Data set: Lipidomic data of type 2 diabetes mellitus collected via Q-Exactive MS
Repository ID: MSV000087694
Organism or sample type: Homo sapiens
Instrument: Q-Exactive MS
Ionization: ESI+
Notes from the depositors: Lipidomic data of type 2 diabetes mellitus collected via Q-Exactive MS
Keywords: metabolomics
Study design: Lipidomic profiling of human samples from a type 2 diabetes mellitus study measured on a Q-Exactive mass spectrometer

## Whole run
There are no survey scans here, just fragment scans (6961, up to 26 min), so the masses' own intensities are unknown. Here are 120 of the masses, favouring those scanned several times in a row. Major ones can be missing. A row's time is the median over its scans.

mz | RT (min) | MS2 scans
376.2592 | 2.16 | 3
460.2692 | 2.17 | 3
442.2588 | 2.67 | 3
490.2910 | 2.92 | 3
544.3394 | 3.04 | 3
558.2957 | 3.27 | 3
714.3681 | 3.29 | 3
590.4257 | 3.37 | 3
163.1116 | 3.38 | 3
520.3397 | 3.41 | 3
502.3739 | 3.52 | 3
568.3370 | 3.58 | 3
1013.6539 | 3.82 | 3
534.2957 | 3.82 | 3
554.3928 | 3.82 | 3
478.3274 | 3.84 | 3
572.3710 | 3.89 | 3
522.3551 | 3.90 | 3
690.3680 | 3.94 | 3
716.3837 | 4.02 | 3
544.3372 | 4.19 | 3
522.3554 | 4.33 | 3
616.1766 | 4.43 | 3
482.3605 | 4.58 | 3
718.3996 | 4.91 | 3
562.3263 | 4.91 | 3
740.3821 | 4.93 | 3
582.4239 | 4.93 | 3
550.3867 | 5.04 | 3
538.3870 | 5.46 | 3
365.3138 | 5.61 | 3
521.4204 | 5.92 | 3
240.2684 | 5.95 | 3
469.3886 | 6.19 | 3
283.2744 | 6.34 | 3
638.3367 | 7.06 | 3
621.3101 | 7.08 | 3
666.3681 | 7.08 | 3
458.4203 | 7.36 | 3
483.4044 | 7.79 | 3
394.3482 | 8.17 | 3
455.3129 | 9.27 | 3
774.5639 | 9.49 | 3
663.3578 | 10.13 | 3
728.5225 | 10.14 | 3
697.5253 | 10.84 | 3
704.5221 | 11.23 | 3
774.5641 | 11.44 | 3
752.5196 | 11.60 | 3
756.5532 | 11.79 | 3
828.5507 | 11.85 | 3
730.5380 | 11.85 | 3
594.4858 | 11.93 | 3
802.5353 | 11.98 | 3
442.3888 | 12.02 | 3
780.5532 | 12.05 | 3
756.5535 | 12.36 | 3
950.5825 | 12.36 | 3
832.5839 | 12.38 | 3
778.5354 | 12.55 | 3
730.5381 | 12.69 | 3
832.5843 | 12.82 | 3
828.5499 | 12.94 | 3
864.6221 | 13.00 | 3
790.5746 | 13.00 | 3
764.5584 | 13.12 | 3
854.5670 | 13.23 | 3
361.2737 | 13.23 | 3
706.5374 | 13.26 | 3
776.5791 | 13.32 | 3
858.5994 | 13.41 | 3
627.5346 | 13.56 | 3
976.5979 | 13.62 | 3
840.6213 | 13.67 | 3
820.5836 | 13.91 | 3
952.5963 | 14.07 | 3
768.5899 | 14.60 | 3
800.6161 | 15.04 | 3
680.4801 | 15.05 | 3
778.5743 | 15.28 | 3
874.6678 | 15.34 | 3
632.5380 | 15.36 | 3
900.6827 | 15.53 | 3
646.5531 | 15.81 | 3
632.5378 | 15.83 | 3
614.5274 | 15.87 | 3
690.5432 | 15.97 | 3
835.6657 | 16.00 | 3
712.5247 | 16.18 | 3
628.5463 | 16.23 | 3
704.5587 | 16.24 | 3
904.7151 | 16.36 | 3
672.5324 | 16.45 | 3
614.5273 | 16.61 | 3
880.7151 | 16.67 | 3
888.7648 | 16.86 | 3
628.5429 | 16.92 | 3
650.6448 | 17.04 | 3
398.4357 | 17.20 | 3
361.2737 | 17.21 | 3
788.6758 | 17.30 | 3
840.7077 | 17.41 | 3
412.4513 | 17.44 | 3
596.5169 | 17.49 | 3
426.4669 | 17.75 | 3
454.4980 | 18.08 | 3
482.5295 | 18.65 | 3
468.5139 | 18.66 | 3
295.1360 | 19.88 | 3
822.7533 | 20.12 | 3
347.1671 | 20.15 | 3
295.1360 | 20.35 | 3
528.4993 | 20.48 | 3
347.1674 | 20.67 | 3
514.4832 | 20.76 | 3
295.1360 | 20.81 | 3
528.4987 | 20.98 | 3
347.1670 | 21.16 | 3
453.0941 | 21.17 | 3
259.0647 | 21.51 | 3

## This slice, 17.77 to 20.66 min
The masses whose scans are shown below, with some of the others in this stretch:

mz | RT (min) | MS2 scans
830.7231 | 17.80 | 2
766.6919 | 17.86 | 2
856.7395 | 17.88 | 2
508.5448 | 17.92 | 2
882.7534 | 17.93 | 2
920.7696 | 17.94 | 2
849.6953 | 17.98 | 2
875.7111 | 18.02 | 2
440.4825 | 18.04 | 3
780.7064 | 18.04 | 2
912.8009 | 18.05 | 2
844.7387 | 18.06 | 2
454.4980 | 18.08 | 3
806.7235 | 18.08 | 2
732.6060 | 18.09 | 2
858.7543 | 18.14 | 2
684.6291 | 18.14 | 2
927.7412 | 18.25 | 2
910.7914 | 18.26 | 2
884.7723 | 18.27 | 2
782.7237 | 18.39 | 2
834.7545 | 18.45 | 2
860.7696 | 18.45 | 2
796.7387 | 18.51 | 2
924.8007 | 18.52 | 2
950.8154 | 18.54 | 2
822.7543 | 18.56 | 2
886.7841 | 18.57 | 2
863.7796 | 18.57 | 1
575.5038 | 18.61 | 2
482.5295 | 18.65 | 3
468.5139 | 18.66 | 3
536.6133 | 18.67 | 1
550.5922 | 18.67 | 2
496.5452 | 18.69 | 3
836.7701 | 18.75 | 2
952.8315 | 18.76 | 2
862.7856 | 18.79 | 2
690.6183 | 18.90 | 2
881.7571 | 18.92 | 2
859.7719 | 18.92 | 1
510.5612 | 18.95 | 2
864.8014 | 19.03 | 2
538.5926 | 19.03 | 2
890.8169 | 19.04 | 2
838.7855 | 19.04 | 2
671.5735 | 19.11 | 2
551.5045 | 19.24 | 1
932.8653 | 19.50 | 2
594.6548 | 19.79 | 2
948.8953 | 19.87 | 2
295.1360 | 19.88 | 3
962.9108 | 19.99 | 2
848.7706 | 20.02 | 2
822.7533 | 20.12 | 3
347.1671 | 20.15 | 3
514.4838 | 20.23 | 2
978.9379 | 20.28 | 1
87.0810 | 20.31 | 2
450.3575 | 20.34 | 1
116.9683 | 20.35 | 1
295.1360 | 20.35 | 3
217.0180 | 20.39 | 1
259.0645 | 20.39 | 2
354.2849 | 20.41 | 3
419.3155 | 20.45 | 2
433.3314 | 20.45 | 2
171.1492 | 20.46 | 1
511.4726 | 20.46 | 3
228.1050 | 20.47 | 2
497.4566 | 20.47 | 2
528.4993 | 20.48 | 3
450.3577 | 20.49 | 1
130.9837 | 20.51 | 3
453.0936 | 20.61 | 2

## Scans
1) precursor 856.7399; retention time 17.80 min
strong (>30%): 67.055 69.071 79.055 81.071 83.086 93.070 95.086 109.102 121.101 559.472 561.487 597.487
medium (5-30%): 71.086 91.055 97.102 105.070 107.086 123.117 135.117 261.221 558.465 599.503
[M+NH4]+ of TG 51:5, C54H94O6 (rule-based lipid annotation).
Fragment ions: 67.055: C5H7+; 69.071: C5H9+; 71.086: C5H11+; 79.055: C6H7+; 81.071: C6H9+; 83.086: C6H11+; 91.055: C7H7+; 93.070: C7H9+; 95.086: C7H11+; 97.102: C7H13+; 105.070: C8H9+; 107.086: C8H11+; 109.102: C8H13+; 121.101: C9H13+; 123.117: C9H15+; 135.117: C10H15+; 558.465: C36H62O4+•; 559.472: C36H63O4+

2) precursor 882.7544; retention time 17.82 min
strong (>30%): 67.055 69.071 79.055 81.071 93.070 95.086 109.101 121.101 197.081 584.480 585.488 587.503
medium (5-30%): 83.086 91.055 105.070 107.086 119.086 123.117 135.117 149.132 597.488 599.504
Level 3: TG 53:6 | C56H96O6 | [M+NH4]+.
Fragment ions: 67.055: C5H7+; 69.071: C5H9+; 79.055: C6H7+; 81.071: C6H9+; 83.086: C6H11+; 91.055: C7H7+; 93.070: C7H9+; 95.086: C7H11+; 105.070: C8H9+; 107.086: C8H11+; 109.101: C8H13+; 119.086: C9H11+; 121.101: C9H13+; 123.117: C9H15+; 135.117: C10H15+; 149.132: C11H17+; 197.081: C10H13O4+; 584.480: C38H64O4+•; 587.503: C38H67O4+; 597.488: C39H65O4+; 599.504: C39H67O4+

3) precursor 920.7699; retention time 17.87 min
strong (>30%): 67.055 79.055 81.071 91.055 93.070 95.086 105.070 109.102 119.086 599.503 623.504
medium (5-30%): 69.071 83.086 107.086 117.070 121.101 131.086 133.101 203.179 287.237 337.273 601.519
[M+NH4]+ of TG 56:8, C59H98O6 (rule-based lipid annotation).
Fragment ions: 67.055: C5H7+; 69.071: C5H9+; 79.055: C6H7+; 81.071: C6H9+; 83.086: C6H11+; 91.055: C7H7+; 93.070: C7H9+; 95.086: C7H11+; 105.070: C8H9+; 107.086: C8H11+; 109.102: C8H13+; 117.070: C9H9+; 119.086: C9H11+; 121.101: C9H13+; 131.086: C10H11+; 133.101: C10H13+; 203.179: C15H23+; 599.503: C39H67O4+; 623.504: C41H67O4+

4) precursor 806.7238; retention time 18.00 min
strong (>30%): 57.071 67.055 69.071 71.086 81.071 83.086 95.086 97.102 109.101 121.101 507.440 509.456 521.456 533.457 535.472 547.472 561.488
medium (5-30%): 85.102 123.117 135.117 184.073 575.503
Lipid: TG 47:2 (C50H92O6, [M+NH4]+).
Fragment ions: 57.071: C4H9+; 67.055: C5H7+; 69.071: C5H9+; 71.086: C5H11+; 81.071: C6H9+; 83.086: C6H11+; 85.102: C6H13+; 95.086: C7H11+; 97.102: C7H13+; 109.101: C8H13+; 121.101: C9H13+; 123.117: C9H15+; 135.117: C10H15+; 533.457: C34H61O4+; 575.503: C37H67O4+

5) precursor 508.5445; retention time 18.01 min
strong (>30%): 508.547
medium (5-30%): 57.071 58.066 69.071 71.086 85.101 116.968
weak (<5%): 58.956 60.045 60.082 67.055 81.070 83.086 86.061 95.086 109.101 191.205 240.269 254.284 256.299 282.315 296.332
The ion is C34H70NO+. Estimated probability 0.93.
Fragment ions: 57.071: C4H9+; 58.066: C3H8N+; 60.045: C2H6NO+; 60.082: C3H10N+; 67.055: C5H7+; 69.071: C5H9+; 71.086: C5H11+; 81.070: C6H9+; 83.086: C6H11+; 85.101: C6H13+; 86.061: C4H8NO+; 95.086: C7H11+; 109.101: C8H13+; 240.269: C16H34N+; 296.332: C20H42N+; 508.547: precursor

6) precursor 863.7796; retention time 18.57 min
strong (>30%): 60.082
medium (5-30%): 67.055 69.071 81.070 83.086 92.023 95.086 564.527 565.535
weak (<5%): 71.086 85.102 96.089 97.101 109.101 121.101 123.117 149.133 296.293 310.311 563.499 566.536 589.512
Best ion formula, uncertain: C53H103N2O6+. This ion alone may not settle the call. Estimated probability 0.52.
Fragment ions: 60.082: C3H10N+; 67.055: C5H7+; 69.071: C5H9+; 81.070: C6H9+; 83.086: C6H11+; 95.086: C7H11+

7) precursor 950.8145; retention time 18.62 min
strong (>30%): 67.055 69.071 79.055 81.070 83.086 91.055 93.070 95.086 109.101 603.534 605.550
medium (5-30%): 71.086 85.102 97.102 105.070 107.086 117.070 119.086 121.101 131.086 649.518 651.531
The ion is C61H108NO6+. Estimated probability 1.00.
Fragment ions: 67.055: C5H7+; 69.071: C5H9+; 71.086: C5H11+; 79.055: C6H7+; 81.070: C6H9+; 83.086: C6H11+; 85.102: C6H13+; 91.055: C7H7+; 93.070: C7H9+; 95.086: C7H11+; 97.102: C7H13+; 105.070: C8H9+; 107.086: C8H11+; 109.101: C8H13+; 117.070: C9H9+; 119.086: C9H11+; 121.101: C9H13+; 131.086: C10H11+

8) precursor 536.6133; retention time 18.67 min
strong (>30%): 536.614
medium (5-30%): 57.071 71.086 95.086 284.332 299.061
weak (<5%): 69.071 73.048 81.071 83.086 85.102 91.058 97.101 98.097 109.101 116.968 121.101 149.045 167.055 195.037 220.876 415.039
Ion C37H78N+, likely [M+H]+ of C37H77N; structure open.

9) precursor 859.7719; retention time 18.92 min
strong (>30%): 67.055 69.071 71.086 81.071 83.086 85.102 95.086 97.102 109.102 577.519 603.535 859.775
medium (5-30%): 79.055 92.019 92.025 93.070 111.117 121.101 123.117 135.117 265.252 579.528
The ion is C55H103O6+. Estimated probability 0.99. Likely class: Glycerolipids.
Fragment ions: 67.055: C5H7+; 69.071: C5H9+; 71.086: C5H11+; 79.055: C6H7+; 81.071: C6H9+; 83.086: C6H11+; 85.102: C6H13+; 93.070: C7H9+; 95.086: C7H11+; 97.102: C7H13+; 109.102: C8H13+; 111.117: C8H15+; 121.101: C9H13+; 123.117: C9H15+; 135.117: C10H15+; 603.535: C39H71O4+; 859.775: precursor

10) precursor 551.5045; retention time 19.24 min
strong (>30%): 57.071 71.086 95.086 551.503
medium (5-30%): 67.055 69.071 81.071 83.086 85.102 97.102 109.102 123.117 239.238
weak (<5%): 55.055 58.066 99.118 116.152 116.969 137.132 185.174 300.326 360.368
Best ion formula, uncertain: C35H67O4+.
Fragment ions: 55.055: C4H7+; 57.071: C4H9+; 67.055: C5H7+; 69.071: C5H9+; 71.086: C5H11+; 81.071: C6H9+; 83.086: C6H11+; 85.102: C6H13+; 95.086: C7H11+; 97.102: C7H13+; 109.102: C8H13+; 123.117: C9H15+; 239.238: C16H31O+; 551.503: precursor

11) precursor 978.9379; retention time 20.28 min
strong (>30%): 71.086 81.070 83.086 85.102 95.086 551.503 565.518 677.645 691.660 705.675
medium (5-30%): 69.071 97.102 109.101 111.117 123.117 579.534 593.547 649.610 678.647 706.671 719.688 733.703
The ion is C62H124NO6+. Estimated probability 0.98.
Fragment ions: 69.071: C5H9+; 71.086: C5H11+; 81.070: C6H9+; 83.086: C6H11+; 85.102: C6H13+; 95.086: C7H11+; 97.102: C7H13+; 109.101: C8H13+; 111.117: C8H15+; 123.117: C9H15+; 677.645: C44H85O4+; 691.660: C45H87O4+; 706.671: C45H88NO4+

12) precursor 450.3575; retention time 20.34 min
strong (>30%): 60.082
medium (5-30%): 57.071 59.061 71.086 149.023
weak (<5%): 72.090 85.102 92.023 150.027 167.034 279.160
Best ion formula, uncertain: C27H48NO4+. This ion alone may not settle the call. Estimated probability 0.88.
Fragment ions: 57.071: C4H9+; 71.086: C5H11+; 85.102: C6H13+; 149.023: C8H5O3+; 167.034: C8H7O4+

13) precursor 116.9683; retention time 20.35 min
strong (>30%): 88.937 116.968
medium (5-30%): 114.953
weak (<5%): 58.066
Likely inorganic or metal-containing ion. Estimated probability 0.80.

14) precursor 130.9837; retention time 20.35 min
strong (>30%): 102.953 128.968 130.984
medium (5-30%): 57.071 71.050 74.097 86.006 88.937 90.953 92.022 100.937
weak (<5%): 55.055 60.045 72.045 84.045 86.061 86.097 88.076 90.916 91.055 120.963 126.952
Losses from the precursor: C2H4 to 102.953, C3H6 to 88.937.

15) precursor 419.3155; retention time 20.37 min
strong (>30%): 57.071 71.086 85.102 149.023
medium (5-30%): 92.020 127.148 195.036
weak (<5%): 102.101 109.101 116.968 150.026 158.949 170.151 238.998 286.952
Ion C26H43O4+, likely [M+H]+ of C26H42O4; structure open. Estimated probability 0.98.
Fragment ions: 57.071: C4H9+; 71.086: C5H11+; 85.102: C6H13+; 127.148: C9H19+; 149.023: C8H5O3+

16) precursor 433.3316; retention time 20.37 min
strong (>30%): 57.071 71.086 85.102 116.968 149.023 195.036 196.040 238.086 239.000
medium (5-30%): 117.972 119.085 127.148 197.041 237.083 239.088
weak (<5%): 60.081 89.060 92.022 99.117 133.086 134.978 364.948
Ion C27H45O4+, likely [M+H]+ of C27H44O4; structure open. Estimated probability 0.93.
Candidates for C27H44O4 [M+H]+, with the chance of each: 2-O-decyl 1-O-nonyl benzene-1,2-dicarboxylate, CCCCCCCCCCOC(=O)c1ccccc1C(=O)OCCCCCCCCC (0.11); CC(C)CCCCCCCOC(=O)c1ccccc1C(=O)OCCCCCCC(C)C (0.05); 1-O-decyl 2-O-(7-methyloctyl) benzene-1,2-dicarboxylate, CCCCCCCCCCOC(=O)c1ccccc1C(=O)OCCCCCCC(C)C (0.04); something else (0.80)
Fragment ions: 57.071: C4H9+; 71.086: C5H11+; 85.102: C6H13+; 99.117: C7H15+; 119.085: C9H11+; 127.148: C9H19+; 149.023: C8H5O3+

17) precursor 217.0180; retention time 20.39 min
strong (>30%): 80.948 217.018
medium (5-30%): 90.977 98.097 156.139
Likely inorganic or metal-containing ion. A better scan would help confirm this. Estimated probability 0.78.

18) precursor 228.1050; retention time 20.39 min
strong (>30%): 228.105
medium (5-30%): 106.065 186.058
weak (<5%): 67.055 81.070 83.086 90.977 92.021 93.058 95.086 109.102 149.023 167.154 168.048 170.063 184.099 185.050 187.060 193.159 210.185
Best ion formula, uncertain: C11H18NO2S+. The call may need more than this one scan. Estimated probability 0.79.
Fragment ions: 81.070: C6H9+; 95.086: C7H11+; 106.065: C7H8N+; 109.102: C8H13+; 168.048: C8H10NOS+; 170.063: C8H12NOS+; 186.058: C8H12NO2S+; 228.105: precursor

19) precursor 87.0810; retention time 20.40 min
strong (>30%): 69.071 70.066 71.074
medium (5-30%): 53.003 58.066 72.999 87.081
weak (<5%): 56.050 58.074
Losses from the precursor: H2O to 69.071.

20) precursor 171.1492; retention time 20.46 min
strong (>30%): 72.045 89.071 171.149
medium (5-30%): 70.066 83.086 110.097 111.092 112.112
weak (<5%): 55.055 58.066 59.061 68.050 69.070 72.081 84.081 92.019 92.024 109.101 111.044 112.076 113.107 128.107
Ion C9H19N2O+, likely [M+H]+ of C9H18N2O; structure open. Estimated probability 0.92.
Candidates for C9H18N2O [M+H]+, with the chance of each: 3-Cyclohexyl-1,1-dimethylurea, CN(C)C(=O)NC1CCCCC1 (0.28); something else (0.72)
Fragment ions: 55.055: C4H7+; 70.066: C4H8N+; 72.045: C3H6NO+; 83.086: C6H11+; 84.081: C5H10N+; 89.071: C3H9N2O+; 110.097: C7H12N+; 111.092: C6H11N2+; 112.112: C7H14N+; 171.149: precursor

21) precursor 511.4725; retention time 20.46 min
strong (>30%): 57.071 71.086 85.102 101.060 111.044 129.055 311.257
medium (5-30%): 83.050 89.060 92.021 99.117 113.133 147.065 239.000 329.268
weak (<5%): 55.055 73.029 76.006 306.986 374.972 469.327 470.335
The ion is C32H63O4+. Estimated probability 0.99. Likely class: Fatty Acyls.
Fragment ions: 57.071: C4H9+; 71.086: C5H11+; 73.029: C3H5O2+; 83.050: C5H7O+; 85.102: C6H13+; 99.117: C7H15+; 101.060: C5H9O2+; 111.044: C6H7O2+; 113.133: C8H17+; 129.055: C6H9O3+; 147.065: C6H11O4+

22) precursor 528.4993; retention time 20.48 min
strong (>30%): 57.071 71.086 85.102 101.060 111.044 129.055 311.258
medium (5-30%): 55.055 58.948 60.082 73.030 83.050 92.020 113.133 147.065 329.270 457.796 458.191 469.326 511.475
Ion C32H66NO4+, likely [M+NH4]+ of C32H62O4; structure open. Estimated probability 0.98.
Candidates for C32H62O4 [M+NH4]+, with the chance of each: bis(11-methyldodecyl) hexanedioate, CC(C)CCCCCCCCCCOC(=O)CCCCC(=O)OCCCCCCCCCCC(C)C (0.23); ditridecyl hexanedioate, CCCCCCCCCCCCCOC(=O)CCCCC(=O)OCCCCCCCCCCCCC (0.06); bis(3-butylnonyl) hexanedioate, CCCCCCC(CCCC)CCOC(=O)CCCCC(=O)OCCC(CCCC)CCCCCC (0.05); something else (0.66)
Fragment ions: 55.055: C4H7+; 57.071: C4H9+; 71.086: C5H11+; 83.050: C5H7O+; 85.102: C6H13+; 101.060: C5H9O2+; 111.044: C6H7O2+; 113.133: C8H17+; 129.055: C6H9O3+; 147.065: C6H11O4+; 329.270: C19H37O4+; 511.475: C32H63O4+

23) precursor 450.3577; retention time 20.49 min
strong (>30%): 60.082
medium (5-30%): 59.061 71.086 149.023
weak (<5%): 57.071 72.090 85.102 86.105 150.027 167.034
The ion is C27H48NO4+. This ion alone may not settle the call. Estimated probability 0.91.
Fragment ions: 57.071: C4H9+; 71.086: C5H11+; 149.023: C8H5O3+

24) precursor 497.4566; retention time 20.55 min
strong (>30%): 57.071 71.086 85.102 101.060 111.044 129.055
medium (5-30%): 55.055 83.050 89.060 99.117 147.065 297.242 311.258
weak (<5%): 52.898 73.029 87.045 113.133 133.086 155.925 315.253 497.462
The ion is C31H61O4+. Estimated probability 0.99. Likely class: Fatty Acyls.
Fragment ions: 55.055: C4H7+; 57.071: C4H9+; 71.086: C5H11+; 73.029: C3H5O2+; 83.050: C5H7O+; 85.102: C6H13+; 87.045: C4H7O2+; 99.117: C7H15+; 101.060: C5H9O2+; 111.044: C6H7O2+; 129.055: C6H9O3+; 147.065: C6H11O4+; 311.258: C19H35O3+; 497.462: precursor

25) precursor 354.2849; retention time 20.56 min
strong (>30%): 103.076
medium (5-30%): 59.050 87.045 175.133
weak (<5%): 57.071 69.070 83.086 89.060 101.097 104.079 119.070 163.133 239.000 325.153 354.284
Ion C17H40NO6+, likely [M+NH4]+ of C17H36O6; structure open. Estimated probability 0.95.
Candidates for C17H36O6 [M+NH4]+, with the chance of each: CCCCOCCOCCOCOCCOCCOCCCC (0.42); something else (0.58)
Fragment ions: 59.050: C3H7O+; 87.045: C4H7O2+; 103.076: C5H11O2+; 119.070: C5H11O3+; 175.133: C9H19O3+; 354.284: precursor

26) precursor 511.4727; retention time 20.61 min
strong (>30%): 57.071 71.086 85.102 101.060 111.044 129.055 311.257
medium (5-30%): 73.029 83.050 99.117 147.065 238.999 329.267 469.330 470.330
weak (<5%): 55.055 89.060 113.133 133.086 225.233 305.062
The ion is C32H63O4+. Estimated probability 0.99.
Fragment ions: 55.055: C4H7+; 57.071: C4H9+; 71.086: C5H11+; 73.029: C3H5O2+; 83.050: C5H7O+; 85.102: C6H13+; 99.117: C7H15+; 101.060: C5H9O2+; 111.044: C6H7O2+; 129.055: C6H9O3+; 147.065: C6H11O4+

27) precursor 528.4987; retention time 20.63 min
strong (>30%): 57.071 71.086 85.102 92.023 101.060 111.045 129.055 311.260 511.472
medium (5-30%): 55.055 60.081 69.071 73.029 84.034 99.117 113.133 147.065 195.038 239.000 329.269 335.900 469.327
Ion C32H66NO4+, likely [M+NH4]+ of C32H62O4; structure open. Estimated probability 0.97.
Candidates for C32H62O4 [M+NH4]+, with the chance of each: bis(11-methyldodecyl) hexanedioate, CC(C)CCCCCCCCCCOC(=O)CCCCC(=O)OCCCCCCCCCCC(C)C (0.23); ditridecyl hexanedioate, CCCCCCCCCCCCCOC(=O)CCCCC(=O)OCCCCCCCCCCCCC (0.06); bis(3-butylnonyl) hexanedioate, CCCCCCC(CCCC)CCOC(=O)CCCCC(=O)OCCC(CCCC)CCCCCC (0.05); something else (0.66)
Fragment ions: 55.055: C4H7+; 57.071: C4H9+; 69.071: C5H9+; 71.086: C5H11+; 73.029: C3H5O2+; 85.102: C6H13+; 99.117: C7H15+; 101.060: C5H9O2+; 111.045: C6H7O2+; 113.133: C8H17+; 129.055: C6H9O3+; 147.065: C6H11O4+; 329.269: C19H37O4+; 511.472: C32H63O4+

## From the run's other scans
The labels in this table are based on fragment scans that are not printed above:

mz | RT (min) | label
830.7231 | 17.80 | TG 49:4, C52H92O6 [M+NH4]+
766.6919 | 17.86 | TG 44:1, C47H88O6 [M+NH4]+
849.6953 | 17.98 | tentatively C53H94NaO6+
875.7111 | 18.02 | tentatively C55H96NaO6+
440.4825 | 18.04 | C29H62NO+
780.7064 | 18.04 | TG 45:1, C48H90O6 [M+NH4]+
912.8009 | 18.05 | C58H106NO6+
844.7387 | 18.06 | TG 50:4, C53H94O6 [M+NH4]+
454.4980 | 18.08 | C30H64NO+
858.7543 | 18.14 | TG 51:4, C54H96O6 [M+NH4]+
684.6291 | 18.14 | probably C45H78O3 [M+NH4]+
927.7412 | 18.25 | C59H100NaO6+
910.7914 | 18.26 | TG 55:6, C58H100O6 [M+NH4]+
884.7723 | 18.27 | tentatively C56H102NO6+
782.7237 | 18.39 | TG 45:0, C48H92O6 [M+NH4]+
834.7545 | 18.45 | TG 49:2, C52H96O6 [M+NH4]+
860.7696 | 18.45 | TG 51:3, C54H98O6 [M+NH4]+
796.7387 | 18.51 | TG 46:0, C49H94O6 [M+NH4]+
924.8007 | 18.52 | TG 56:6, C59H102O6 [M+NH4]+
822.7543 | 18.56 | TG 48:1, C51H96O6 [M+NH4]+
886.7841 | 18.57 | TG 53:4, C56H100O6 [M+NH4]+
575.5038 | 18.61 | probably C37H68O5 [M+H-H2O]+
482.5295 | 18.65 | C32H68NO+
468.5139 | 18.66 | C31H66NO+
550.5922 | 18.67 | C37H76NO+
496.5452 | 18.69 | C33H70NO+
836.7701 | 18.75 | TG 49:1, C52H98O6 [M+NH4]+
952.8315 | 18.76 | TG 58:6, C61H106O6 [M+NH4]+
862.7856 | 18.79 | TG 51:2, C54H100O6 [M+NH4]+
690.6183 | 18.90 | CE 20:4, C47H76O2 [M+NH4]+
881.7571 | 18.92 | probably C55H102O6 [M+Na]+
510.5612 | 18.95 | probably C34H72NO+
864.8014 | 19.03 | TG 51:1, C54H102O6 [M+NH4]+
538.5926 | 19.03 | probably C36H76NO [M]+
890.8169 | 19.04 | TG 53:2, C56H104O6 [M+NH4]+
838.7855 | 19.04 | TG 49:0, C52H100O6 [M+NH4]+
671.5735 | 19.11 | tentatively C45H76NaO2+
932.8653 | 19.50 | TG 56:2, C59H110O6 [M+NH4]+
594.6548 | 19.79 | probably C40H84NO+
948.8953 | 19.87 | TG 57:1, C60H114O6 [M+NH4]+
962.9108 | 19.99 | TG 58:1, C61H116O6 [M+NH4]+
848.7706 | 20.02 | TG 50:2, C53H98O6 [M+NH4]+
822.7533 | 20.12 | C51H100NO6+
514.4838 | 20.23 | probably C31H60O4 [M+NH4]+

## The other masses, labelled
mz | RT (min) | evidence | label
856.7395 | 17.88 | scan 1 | TG 51:5, C54H94O6 [M+NH4]+
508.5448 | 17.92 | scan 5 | C34H70NO+
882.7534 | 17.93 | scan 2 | TG 53:6, C56H96O6 [M+NH4]+
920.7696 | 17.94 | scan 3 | TG 56:8, C59H98O6 [M+NH4]+
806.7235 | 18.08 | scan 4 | TG 47:2, C50H92O6 [M+NH4]+
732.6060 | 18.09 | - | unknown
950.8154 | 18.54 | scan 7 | C61H108NO6+
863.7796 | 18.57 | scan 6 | tentatively C53H103N2O6+
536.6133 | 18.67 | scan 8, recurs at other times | probably C37H77N [M+H]+ (perhaps background, or a peak's tail)
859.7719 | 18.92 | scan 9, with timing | probably [M+H]+ of the molecule that gives 881.7571 (C55H102O6)
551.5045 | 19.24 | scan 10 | tentatively C35H67O4+
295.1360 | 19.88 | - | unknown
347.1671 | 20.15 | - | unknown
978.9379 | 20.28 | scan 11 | C62H124NO6+
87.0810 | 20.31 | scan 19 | unknown
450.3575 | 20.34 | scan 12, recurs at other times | tentatively C27H48NO4+ (perhaps background, or a peak's tail)
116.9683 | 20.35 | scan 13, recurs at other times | probably an inorganic or metal-containing ion (perhaps background, or a peak's tail)
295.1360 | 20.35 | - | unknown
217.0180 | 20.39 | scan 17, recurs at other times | probably an inorganic or metal-containing ion (perhaps background, or a peak's tail)
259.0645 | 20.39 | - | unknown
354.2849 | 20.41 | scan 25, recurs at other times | probably C17H36O6 [M+NH4]+ (perhaps background, or a peak's tail)
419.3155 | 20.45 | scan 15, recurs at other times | probably C26H42O4 [M+H]+ (perhaps background, or a peak's tail)
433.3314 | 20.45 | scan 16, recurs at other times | probably C27H44O4 [M+H]+ (perhaps background, or a peak's tail)
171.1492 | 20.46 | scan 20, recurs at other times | probably C9H18N2O [M+H]+ (perhaps background, or a peak's tail)
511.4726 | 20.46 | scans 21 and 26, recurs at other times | C32H63O4+ (perhaps background, or a peak's tail)
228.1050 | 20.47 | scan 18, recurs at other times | tentatively C11H18NO2S+ (perhaps background, or a peak's tail)
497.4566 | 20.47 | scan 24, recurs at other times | C31H61O4+ (perhaps background, or a peak's tail)
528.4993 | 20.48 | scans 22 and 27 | probably C32H62O4 [M+NH4]+
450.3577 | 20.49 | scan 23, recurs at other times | probably C27H48NO4+ (perhaps background, or a peak's tail)
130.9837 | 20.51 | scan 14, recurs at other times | unknown (perhaps background, or a peak's tail)
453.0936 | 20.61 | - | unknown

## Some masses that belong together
- At 18.92 min, 2 masses probably come from one molecule, C55H102O6: 881.7571 [M+Na]+ and 859.7719 [M+H]+.